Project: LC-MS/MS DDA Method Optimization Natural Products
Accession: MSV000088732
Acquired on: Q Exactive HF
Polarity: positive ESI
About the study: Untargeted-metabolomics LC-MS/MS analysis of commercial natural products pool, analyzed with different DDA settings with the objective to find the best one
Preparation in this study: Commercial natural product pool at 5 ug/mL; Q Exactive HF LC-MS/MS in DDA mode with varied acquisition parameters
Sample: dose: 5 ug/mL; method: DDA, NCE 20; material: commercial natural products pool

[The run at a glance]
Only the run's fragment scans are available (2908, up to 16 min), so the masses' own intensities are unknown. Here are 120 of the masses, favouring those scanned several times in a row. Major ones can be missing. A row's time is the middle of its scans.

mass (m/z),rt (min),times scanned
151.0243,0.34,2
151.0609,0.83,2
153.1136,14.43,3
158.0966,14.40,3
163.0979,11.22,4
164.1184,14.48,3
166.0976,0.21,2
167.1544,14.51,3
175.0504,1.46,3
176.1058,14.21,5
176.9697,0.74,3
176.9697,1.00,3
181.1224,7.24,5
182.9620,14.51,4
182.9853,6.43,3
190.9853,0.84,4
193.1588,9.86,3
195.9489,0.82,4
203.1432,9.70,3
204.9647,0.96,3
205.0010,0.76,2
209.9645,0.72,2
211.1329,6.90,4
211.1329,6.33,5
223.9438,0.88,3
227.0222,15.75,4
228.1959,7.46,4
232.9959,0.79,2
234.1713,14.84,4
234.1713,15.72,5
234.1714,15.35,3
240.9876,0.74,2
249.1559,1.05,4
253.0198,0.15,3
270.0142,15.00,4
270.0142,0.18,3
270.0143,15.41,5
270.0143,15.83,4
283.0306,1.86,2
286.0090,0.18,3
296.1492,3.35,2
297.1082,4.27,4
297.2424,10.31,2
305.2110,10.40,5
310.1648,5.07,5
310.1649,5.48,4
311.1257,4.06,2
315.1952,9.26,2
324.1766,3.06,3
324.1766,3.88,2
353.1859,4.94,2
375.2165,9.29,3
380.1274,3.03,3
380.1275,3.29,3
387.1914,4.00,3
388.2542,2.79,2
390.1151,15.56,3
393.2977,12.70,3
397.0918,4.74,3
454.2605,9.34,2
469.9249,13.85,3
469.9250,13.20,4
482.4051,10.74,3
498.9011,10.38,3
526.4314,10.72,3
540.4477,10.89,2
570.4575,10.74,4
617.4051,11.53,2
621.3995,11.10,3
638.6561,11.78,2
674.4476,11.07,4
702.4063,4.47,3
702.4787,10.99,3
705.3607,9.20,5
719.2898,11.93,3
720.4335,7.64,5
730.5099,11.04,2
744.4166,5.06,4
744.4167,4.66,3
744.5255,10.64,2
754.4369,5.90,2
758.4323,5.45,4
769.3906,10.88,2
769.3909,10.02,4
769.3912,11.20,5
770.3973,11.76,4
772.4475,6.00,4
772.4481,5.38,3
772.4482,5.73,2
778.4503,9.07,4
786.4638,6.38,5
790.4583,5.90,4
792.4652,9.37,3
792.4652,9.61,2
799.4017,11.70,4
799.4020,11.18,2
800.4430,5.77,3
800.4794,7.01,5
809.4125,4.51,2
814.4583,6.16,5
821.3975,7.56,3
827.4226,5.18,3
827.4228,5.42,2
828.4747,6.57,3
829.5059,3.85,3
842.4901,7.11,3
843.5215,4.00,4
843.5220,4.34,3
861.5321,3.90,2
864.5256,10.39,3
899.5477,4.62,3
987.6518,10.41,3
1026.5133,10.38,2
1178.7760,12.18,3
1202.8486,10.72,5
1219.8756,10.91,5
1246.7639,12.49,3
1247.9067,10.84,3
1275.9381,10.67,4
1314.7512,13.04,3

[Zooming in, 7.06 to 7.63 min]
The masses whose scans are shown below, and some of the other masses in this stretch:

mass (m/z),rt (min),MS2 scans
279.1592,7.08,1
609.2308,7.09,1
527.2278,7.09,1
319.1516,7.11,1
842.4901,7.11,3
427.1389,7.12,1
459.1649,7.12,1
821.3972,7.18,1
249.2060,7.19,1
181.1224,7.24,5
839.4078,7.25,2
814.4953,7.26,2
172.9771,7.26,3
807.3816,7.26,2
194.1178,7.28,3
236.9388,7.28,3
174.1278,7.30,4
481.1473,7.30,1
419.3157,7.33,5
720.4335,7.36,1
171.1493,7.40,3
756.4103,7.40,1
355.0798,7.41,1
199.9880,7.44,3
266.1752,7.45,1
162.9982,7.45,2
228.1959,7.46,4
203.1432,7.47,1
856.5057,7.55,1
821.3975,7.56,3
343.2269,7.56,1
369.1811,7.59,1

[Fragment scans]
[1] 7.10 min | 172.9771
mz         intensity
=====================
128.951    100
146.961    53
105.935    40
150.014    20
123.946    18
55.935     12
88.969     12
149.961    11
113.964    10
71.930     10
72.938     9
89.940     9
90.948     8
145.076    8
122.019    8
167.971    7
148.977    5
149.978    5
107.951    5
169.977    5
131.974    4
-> Reads as inorganic or metal-containing ion. Confidence 0.80.

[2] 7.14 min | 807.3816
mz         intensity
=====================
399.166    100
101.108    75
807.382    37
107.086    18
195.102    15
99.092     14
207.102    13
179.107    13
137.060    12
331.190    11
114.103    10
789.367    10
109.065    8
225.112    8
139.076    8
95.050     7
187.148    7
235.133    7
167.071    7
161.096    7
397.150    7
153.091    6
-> Likely formula C42H54N4O12 ([M+H]+, ion C42H55N4O12+). Confidence 0.94.
Assigned peaks: 807.382 = C42H55N4O12+ precursor; 331.190 = C20H27O4+; 235.133 = C14H19O3+; 225.112 = C12H17O4+; 207.102 = C12H15O3+; 195.102 = C11H15O3+; 187.148 = C14H19+; 179.107 = C11H15O2+; 167.071 = C9H11O3+; 161.096 = C11H13O+; 153.091 = C9H13O2+; 139.076 = C8H11O2+; 137.060 = C8H9O2+; 114.103 = C5H12N3+; 109.065 = C7H9O+; 107.086 = C8H11+; 101.108 = C5H13N2+; 99.092 = C5H11N2+; 95.050 = C6H7O+

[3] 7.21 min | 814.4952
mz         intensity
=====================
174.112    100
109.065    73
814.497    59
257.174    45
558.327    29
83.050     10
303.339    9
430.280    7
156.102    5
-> Likely formula C42H71NO14 ([M+H]+, ion C42H72NO14+). Confidence 0.96.
Structure candidates for C42H71NO14 [M+H]+, most likely first: COC1C(O)CC(=O)OC(C)CC=CC=CC(O)C(C)CC(CC=O)C1OC1OC(C)C(OC2CC(C)(O)C(OC(=O)CCCC(C)C)C(C)O2)C(N(C)C)C1O (in silico): 6%; CCCOC1(C)CC(OC2C(C)OC(OC3C(CC=O)CC(C)C(O)C=CC=CCC(C)OC(=O)CC(O)C3OC)C(O)C2N(C)C)OC(C)C1OC(=O)CCC: 5%; CCCCCCC(=O)OC1C(C)OC(OC2C(C)OC(OC3C(CC=O)CC(C)C(O)C=CC=CCC(C)OC(=O)CC(O)C3OC)C(O)C2N(C)C)CC1(C)O (in silico): 5%; something else: 84%
Assigned peaks: 814.497 = C42H72NO14+ precursor; 558.327 = C28H48NO10+; 430.280 = C22H40NO7+; 257.174 = C14H25O4+; 174.112 = C8H16NO3+; 156.102 = C8H14NO2+; 109.065 = C7H9O+; 83.050 = C5H7O+

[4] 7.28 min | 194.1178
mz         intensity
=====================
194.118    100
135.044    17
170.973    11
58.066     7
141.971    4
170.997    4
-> Likely formula C11H15NO2 ([M+H]+, ion C11H16NO2+). Confidence 0.91.
Structure candidates for C11H15NO2 [M+H]+, most likely first: 1,3-Benzodioxolylbutanamine, CCC(N)Cc1ccc2c(c1)OCO2: 26%; something else: 74%
Assigned peaks: 194.118 = C11H16NO2+ precursor; 135.044 = C8H7O2+ (C3H9N lost); 58.066 = C3H8N+ (C8H8O2 lost)

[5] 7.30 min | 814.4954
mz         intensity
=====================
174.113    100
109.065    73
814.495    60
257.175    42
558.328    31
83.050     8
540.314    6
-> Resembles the [M+H]+ spectrum of Turimycin H-5 (COC1C(O)CC(=O)OC(C)CC=CC=CC(O)C(C)CC(CC=O)C1OC1OC(C)C(OC2CC(C)(O)C(OC(=O)CC(C)C)C(C)O2)C(N(C)C)C1O, m/z 786.4634); the precursor differs by +C2H4. 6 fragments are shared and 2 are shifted. Ion C42H72NO14+, neutral C42H71NO14.
Assigned peaks: 814.495 = C42H72NO14+ precursor; 558.328 = C28H48NO10+; 257.175 = C14H25O4+; 174.113 = C8H16NO3+; 109.065 = C7H9O+; 83.050 = C5H7O+

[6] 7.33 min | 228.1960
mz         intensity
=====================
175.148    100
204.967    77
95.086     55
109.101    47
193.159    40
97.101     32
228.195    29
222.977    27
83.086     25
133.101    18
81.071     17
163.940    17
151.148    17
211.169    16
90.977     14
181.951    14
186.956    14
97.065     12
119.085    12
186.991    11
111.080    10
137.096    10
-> Ion formula C13H26NO2+; adduct and structure open. Confidence 1.00.
Assigned peaks: 228.195 = C13H26NO2+ precursor; 211.169 = C13H23O2+ (NH3 lost); 193.159 = C13H21O+ (H2O + NH3 lost); 175.148 = C13H19+ (2 H2O + NH3 lost); 151.148 = C11H19+ (C2H7NO2 lost); 133.101 = C10H13+; 119.085 = C9H11+; 111.080 = C7H11O+ (C6H15NO lost); 109.101 = C8H13+ (C5H13NO2 lost); 97.101 = C7H13+ (C6H13NO2 lost); 97.065 = C6H9O+ (C7H17NO lost); 95.086 = C7H11+ (C6H15NO2 lost); 83.086 = C6H11+ (C7H15NO2 lost); 81.071 = C6H9+ (C7H17NO2 lost)

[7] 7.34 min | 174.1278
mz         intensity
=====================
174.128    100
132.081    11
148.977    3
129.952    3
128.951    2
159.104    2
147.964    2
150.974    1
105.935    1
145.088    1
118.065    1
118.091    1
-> Likely formula C12H15N ([M+H]+, ion C12H16N+). This scan alone may not settle the call. Confidence 0.90.
Structure candidates for C12H15N [M+H]+, most likely first: 2,2,4-Trimethyl-1,2-dihydroquinoline, CC1=CC(C)(C)Nc2ccccc21: 35%; something else: 65%
Assigned peaks: 174.128 = C12H16N+ precursor; 159.104 = C11H13N+•; 145.088 = C10H11N+•; 132.081 = C9H10N+ (C3H6 lost); 118.065 = C8H8N+ (C4H8 lost)

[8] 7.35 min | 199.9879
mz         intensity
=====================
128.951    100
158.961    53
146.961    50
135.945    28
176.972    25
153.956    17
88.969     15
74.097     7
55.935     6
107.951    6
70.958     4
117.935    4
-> Reads as inorganic or metal-containing ion. Confidence 0.80.

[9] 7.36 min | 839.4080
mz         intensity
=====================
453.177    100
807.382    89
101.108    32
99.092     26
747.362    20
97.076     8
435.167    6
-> Tentatively COC1C=COC2(C)Oc3c(C)c(O)c4c(O)c(c(C=NN5CCN(C)CC5)c(O)c4c3C2=O)NC(=O)C2(C)OC2C=CC(C)C(O)C(C)C(O)C(C)C(OC(C)=O)C1C or a related isomer (C43H58N4O13, [M+H]+). Confidence 0.52. Likely class: Naphthofurans.
Structure candidates for C43H58N4O13 [M+H]+, most likely first: COC1C=COC2(C)Oc3c(C)c(O)c4c(O)c(c(C=NN5CCN(C)CC5)c(O)c4c3C2=O)NC(=O)C2(C)OC2C=CC(C)C(O)C(C)C(O)C(C)C(OC(C)=O)C1C: 12%; COC1C=COC2(C)Oc3c(C)c(O)c4c(O)c(c(C=NN5CCN(C)CC5)c(O)c4c3C2=O)NC(=O)C(C)=CC=CC(CO)C(O)C(C)C(O)C(C)C(OC(C)=O)C1C: 6%; COC1C=COC2(C)Oc3c(C)c(O)c4c(O)c(c(C=NN5CCN(C)CC5)c(O)c4c3C2=O)NC(=O)C(C)=CC=CC(C)(O)C(O)C(C)C(O)C(C)C(OC(C)=O)C1C: 4%; something else: 78%
Assigned peaks: 807.382 = C42H55N4O12+ (CH4O lost); 435.167 = C23H23N4O5+; 101.108 = C5H13N2+; 99.092 = C5H11N2+; 97.076 = C5H9N2+

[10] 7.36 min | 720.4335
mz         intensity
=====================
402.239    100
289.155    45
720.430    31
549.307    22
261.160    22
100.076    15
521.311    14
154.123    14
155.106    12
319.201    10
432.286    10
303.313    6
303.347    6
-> Tentatively Carfilzomib, CC(C)CC(NC(=O)C(CCc1ccccc1)NC(=O)CN1CCOCC1)C(=O)NC(Cc1ccccc1)C(=O)NC(CC(C)C)C(=O)C1(C)CO1 or a related isomer (C40H57N5O7, [M+H]+). Confidence 0.70.
Assigned peaks: 720.430 = C40H58N5O7+ precursor; 549.307 = C31H41N4O5+ (C9H17NO2 lost); 521.311 = C27H43N3O7+•; 432.286 = C24H38N3O4+; 402.239 = C22H32N3O4+; 319.201 = C18H27N2O3+; 303.313 = C16H39N4O+; 289.155 = C16H21N2O3+; 261.160 = C15H21N2O2+; 155.106 = C9H15O2+; 154.123 = C9H16NO+; 100.076 = C5H10NO+

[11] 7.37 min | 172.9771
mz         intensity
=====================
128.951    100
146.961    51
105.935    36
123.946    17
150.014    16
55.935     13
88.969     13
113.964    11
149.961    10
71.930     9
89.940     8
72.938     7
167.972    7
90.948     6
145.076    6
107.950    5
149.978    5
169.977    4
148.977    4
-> Reads as inorganic or metal-containing ion. Confidence 0.80.

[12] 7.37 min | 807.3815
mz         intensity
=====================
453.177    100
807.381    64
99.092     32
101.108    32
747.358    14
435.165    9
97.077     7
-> Likely formula C42H54N4O12 ([M+H]+, ion C42H55N4O12+). Confidence 0.80.
Structure candidates for C42H54N4O12 [M+H]+, most likely first: CC(=O)OC1C(C)C(O)C=COC2(C)Oc3c(C)c(O)c4c(c3C2=O)C(=O)C(C=NN2CCN(C)CC2)=C(NC(=O)C(C)=CC=CC(C)C(O)C(C)C(O)C1C)C4=O (in silico): 11%; something else: 89%
Assigned peaks: 807.381 = C42H55N4O12+ precursor; 101.108 = C5H13N2+; 99.092 = C5H11N2+; 97.077 = C5H9N2+

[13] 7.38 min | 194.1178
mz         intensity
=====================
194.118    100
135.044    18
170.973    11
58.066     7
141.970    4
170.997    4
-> Likely formula C11H15NO2 ([M+H]+, ion C11H16NO2+). Confidence 0.93.
Structure candidates for C11H15NO2 [M+H]+, most likely first: 1,3-Benzodioxolylbutanamine, CCC(N)Cc1ccc2c(c1)OCO2: 14%; something else: 86%
Assigned peaks: 194.118 = C11H16NO2+ precursor; 135.044 = C8H7O2+ (C3H9N lost); 58.066 = C3H8N+ (C8H8O2 lost)

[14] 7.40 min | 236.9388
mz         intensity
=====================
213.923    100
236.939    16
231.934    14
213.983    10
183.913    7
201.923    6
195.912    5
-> Reads as inorganic or metal-containing ion. Confidence 0.80.

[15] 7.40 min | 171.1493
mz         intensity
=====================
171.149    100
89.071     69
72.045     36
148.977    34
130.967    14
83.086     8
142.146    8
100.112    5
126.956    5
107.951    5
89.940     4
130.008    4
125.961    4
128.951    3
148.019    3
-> Tentatively 3-Cyclohexyl-1,1-dimethylurea, CN(C)C(=O)NC1CCCCC1 (C9H18N2O, [M+H]+). Confidence 0.58.
Structure candidates for C9H18N2O [M+H]+, most likely first: 3-Cyclohexyl-1,1-dimethylurea, CN(C)C(=O)NC1CCCCC1: 58%; something else: 42%
Assigned peaks: 171.149 = C9H19N2O+ precursor; 100.112 = C6H14N+ (C3H5NO lost); 89.071 = C3H9N2O+ (C6H10 lost); 83.086 = C6H11+ (C3H8N2O lost); 72.045 = C3H6NO+ (C6H13N lost)

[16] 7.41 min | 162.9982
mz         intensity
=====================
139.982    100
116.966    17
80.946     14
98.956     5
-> Reads as inorganic or metal-containing ion. Confidence 0.80.

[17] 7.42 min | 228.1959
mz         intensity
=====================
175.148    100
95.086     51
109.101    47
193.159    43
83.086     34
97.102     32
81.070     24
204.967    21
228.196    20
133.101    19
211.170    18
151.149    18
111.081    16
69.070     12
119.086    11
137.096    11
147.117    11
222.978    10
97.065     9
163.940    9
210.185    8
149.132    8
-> Ion formula C13H26NO2+; adduct and structure open. Confidence 1.00.
Assigned peaks: 228.196 = C13H26NO2+ precursor; 211.170 = C13H23O2+ (NH3 lost); 210.185 = C13H24NO+ (H2O lost); 193.159 = C13H21O+ (H2O + NH3 lost); 175.148 = C13H19+ (2 H2O + NH3 lost); 151.149 = C11H19+ (C2H7NO2 lost); 149.132 = C11H17+; 147.117 = C11H15+; 133.101 = C10H13+; 119.086 = C9H11+; 111.081 = C7H11O+ (C6H15NO lost); 109.101 = C8H13+ (C5H13NO2 lost); 97.102 = C7H13+ (C6H13NO2 lost); 97.065 = C6H9O+ (C7H17NO lost); 95.086 = C7H11+ (C6H15NO2 lost); 83.086 = C6H11+ (C7H15NO2 lost); 81.070 = C6H9+ (C7H17NO2 lost); 69.070 = C5H9+ (C8H17NO2 lost)

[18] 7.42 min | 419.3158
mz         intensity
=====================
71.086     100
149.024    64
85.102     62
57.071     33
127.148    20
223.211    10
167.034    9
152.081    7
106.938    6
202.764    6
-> Likely formula C26H42O4 ([M+H]+, ion C26H43O4+). Confidence 0.96. Likely class: Benzene and substituted derivatives.
Assigned peaks: 167.034 = C8H7O4+; 149.024 = C8H5O3+; 127.148 = C9H19+; 85.102 = C6H13+; 71.086 = C5H11+; 57.071 = C4H9+

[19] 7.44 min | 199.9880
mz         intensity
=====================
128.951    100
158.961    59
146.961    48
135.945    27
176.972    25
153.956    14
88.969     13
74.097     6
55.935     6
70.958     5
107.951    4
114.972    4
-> Reads as inorganic or metal-containing ion. Confidence 0.80.

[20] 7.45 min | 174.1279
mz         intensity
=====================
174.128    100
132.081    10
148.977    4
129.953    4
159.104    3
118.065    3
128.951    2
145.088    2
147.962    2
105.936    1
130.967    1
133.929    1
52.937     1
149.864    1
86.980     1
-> Likely formula C12H15N ([M+H]+, ion C12H16N+). This scan alone may not settle the call. Confidence 0.87.
Structure candidates for C12H15N [M+H]+, most likely first: 2,2,4-Trimethyl-1,2-dihydroquinoline, CC1=CC(C)(C)Nc2ccccc21: 35%; something else: 65%
Assigned peaks: 174.128 = C12H16N+ precursor; 159.104 = C11H13N+•; 145.088 = C10H11N+•; 132.081 = C9H10N+ (C3H6 lost); 118.065 = C8H8N+ (C4H8 lost)

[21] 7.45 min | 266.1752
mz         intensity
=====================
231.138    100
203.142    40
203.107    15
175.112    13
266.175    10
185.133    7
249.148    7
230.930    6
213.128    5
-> Likely formula C15H20O3 ([M+NH4]+, ion C15H24NO3+). Confidence 0.99.
Assigned peaks: 266.175 = C15H24NO3+ precursor; 249.148 = C15H21O3+ (NH3 lost); 231.138 = C15H19O2+ (H2O + NH3 lost); 213.128 = C15H17O+ (2 H2O + NH3 lost); 203.142 = C14H19O+ (CH5NO2 lost); 203.107 = C13H15O2+; 185.133 = C14H17+; 175.112 = C12H15O+ (C3H9NO2 lost)

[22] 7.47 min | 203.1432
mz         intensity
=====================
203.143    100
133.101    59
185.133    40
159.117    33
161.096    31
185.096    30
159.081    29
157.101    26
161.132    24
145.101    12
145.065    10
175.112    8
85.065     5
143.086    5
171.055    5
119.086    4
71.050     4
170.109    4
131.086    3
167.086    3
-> Ion formula C14H19O+; adduct and structure open. Possibly formed in the source. Confidence 0.99.
Assigned peaks: 203.143 = C14H19O+ precursor; 185.133 = C14H17+ (H2O lost); 175.112 = C12H15O+ (C2H4 lost); 161.132 = C12H17+ (C2H2O lost); 161.096 = C11H13O+ (C3H6 lost); 159.117 = C12H15+ (C2H4O lost); 159.081 = C11H11O+ (C3H8 lost); 157.101 = C12H13+ (C2H6O lost); 145.101 = C11H13+ (C3H6O lost); 145.065 = C10H9O+ (C4H10 lost); 143.086 = C11H11+ (C3H8O lost); 133.101 = C10H13+ (C4H6O lost); 131.086 = C10H11+ (C4H8O lost); 119.086 = C9H11+ (C5H8O lost); 85.065 = C5H9O+ (C9H10 lost); 71.050 = C4H7O+ (C10H12 lost)

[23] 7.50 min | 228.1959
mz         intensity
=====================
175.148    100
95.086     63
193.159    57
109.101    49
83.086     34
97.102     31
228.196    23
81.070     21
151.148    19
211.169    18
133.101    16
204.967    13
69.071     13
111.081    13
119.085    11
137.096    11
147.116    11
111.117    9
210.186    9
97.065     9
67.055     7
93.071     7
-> Ion formula C13H26NO2+; adduct and structure open. Confidence 1.00.
Assigned peaks: 228.196 = C13H26NO2+ precursor; 211.169 = C13H23O2+ (NH3 lost); 210.186 = C13H24NO+ (H2O lost); 193.159 = C13H21O+ (H2O + NH3 lost); 175.148 = C13H19+ (2 H2O + NH3 lost); 151.148 = C11H19+ (C2H7NO2 lost); 147.116 = C11H15+; 133.101 = C10H13+; 119.085 = C9H11+; 111.117 = C8H15+ (C5H11NO2 lost); 111.081 = C7H11O+ (C6H15NO lost); 109.101 = C8H13+ (C5H13NO2 lost); 97.102 = C7H13+ (C6H13NO2 lost); 97.065 = C6H9O+ (C7H17NO lost); 95.086 = C7H11+ (C6H15NO2 lost); 93.071 = C7H9+; 83.086 = C6H11+ (C7H15NO2 lost); 81.070 = C6H9+ (C7H17NO2 lost); 69.071 = C5H9+ (C8H17NO2 lost); 67.055 = C5H7+ (C8H19NO2 lost)

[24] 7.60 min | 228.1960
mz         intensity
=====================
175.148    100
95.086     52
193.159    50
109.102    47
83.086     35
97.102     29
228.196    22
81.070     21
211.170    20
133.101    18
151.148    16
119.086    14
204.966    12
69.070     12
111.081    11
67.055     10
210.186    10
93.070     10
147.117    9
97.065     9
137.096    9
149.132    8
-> Ion formula C13H26NO2+; adduct and structure open. Confidence 1.00.
Assigned peaks: 228.196 = C13H26NO2+ precursor; 211.170 = C13H23O2+ (NH3 lost); 210.186 = C13H24NO+ (H2O lost); 193.159 = C13H21O+ (H2O + NH3 lost); 175.148 = C13H19+ (2 H2O + NH3 lost); 151.148 = C11H19+ (C2H7NO2 lost); 149.132 = C11H17+; 147.117 = C11H15+; 133.101 = C10H13+; 119.086 = C9H11+; 111.081 = C7H11O+ (C6H15NO lost); 109.102 = C8H13+ (C5H13NO2 lost); 97.102 = C7H13+ (C6H13NO2 lost); 97.065 = C6H9O+ (C7H17NO lost); 95.086 = C7H11+ (C6H15NO2 lost); 93.070 = C7H9+; 83.086 = C6H11+ (C7H15NO2 lost); 81.070 = C6H9+ (C7H17NO2 lost); 69.070 = C5H9+ (C8H17NO2 lost); 67.055 = C5H7+ (C8H19NO2 lost)

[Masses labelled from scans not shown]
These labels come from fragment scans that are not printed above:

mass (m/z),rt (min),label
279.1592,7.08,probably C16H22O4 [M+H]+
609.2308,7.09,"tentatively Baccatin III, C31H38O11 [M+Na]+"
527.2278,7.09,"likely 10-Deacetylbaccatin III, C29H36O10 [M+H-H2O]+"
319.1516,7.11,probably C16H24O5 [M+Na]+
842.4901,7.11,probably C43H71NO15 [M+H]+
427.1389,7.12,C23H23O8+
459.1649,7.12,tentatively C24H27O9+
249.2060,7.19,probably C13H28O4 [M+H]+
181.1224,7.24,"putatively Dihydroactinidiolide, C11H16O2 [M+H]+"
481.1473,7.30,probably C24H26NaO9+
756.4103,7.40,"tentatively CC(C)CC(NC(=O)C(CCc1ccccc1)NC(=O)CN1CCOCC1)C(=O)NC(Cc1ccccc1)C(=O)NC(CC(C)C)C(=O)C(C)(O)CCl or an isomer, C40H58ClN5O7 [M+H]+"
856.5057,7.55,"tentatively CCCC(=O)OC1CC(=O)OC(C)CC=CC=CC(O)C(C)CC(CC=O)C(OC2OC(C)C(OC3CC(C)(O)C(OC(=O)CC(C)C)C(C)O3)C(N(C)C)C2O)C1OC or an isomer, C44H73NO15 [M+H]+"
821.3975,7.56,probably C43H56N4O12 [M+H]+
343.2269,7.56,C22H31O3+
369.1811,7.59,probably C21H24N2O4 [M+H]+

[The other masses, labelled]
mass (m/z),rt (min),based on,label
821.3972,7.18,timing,probably [M+H-H2O]+ of the molecule that gives 839.4078 (C43H58N4O13)
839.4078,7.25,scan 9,"tentatively COC1C=COC2(C)Oc3c(C)c(O)c4c(O)c(c(C=NN5CCN(C)CC5)c(O)c4c3C2=O)NC(=O)C2(C)OC2C=CC(C)C(O)C(C)C(O)C(C)C(OC(C)=O)C1C or an isomer, C43H58N4O13 [M+H]+"
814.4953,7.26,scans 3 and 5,probably C42H71NO14 [M+H]+
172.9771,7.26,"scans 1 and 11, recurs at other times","probably an inorganic or metal-containing ion (perhaps background, or a peak's tail)"
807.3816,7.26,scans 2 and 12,probably C42H54N4O12 [M+H]+
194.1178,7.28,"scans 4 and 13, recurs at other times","probably C11H15NO2 [M+H]+ (perhaps background, or a peak's tail)"
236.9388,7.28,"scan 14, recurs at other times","probably an inorganic or metal-containing ion (perhaps background, or a peak's tail)"
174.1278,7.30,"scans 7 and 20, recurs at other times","probably C12H15N [M+H]+ (perhaps background, or a peak's tail)"
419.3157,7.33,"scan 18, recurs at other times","probably C26H42O4 [M+H]+ (perhaps background, or a peak's tail)"
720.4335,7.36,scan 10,"tentatively Carfilzomib or an isomer, C40H57N5O7 [M+H]+"
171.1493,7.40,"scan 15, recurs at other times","tentatively 3-Cyclohexyl-1,1-dimethylurea, C9H18N2O [M+H]+ (perhaps background, or a peak's tail)"
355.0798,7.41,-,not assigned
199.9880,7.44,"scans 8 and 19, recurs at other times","probably an inorganic or metal-containing ion (perhaps background, or a peak's tail)"
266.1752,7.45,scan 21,probably C15H20O3 [M+NH4]+
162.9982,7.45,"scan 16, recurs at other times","probably an inorganic or metal-containing ion (perhaps background, or a peak's tail)"
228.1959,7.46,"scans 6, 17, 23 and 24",C13H26NO2+
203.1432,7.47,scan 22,C14H19O+

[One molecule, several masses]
- At 7.25 min, 2 masses probably come from one molecule, tentatively COC1C=COC2(C)Oc3c(C)c(O)c4c(O)c(c(C=NN5CCN(C)CC5)c(O)c4c3C2=O)NC(=O)C2(C)OC2C=CC(C)C(O)C(C)C(O)C(C)C(OC(C)=O)C1C or an isomer (C43H58N4O13): 839.4078 [M+H]+ and 821.3972 [M+H-H2O]+.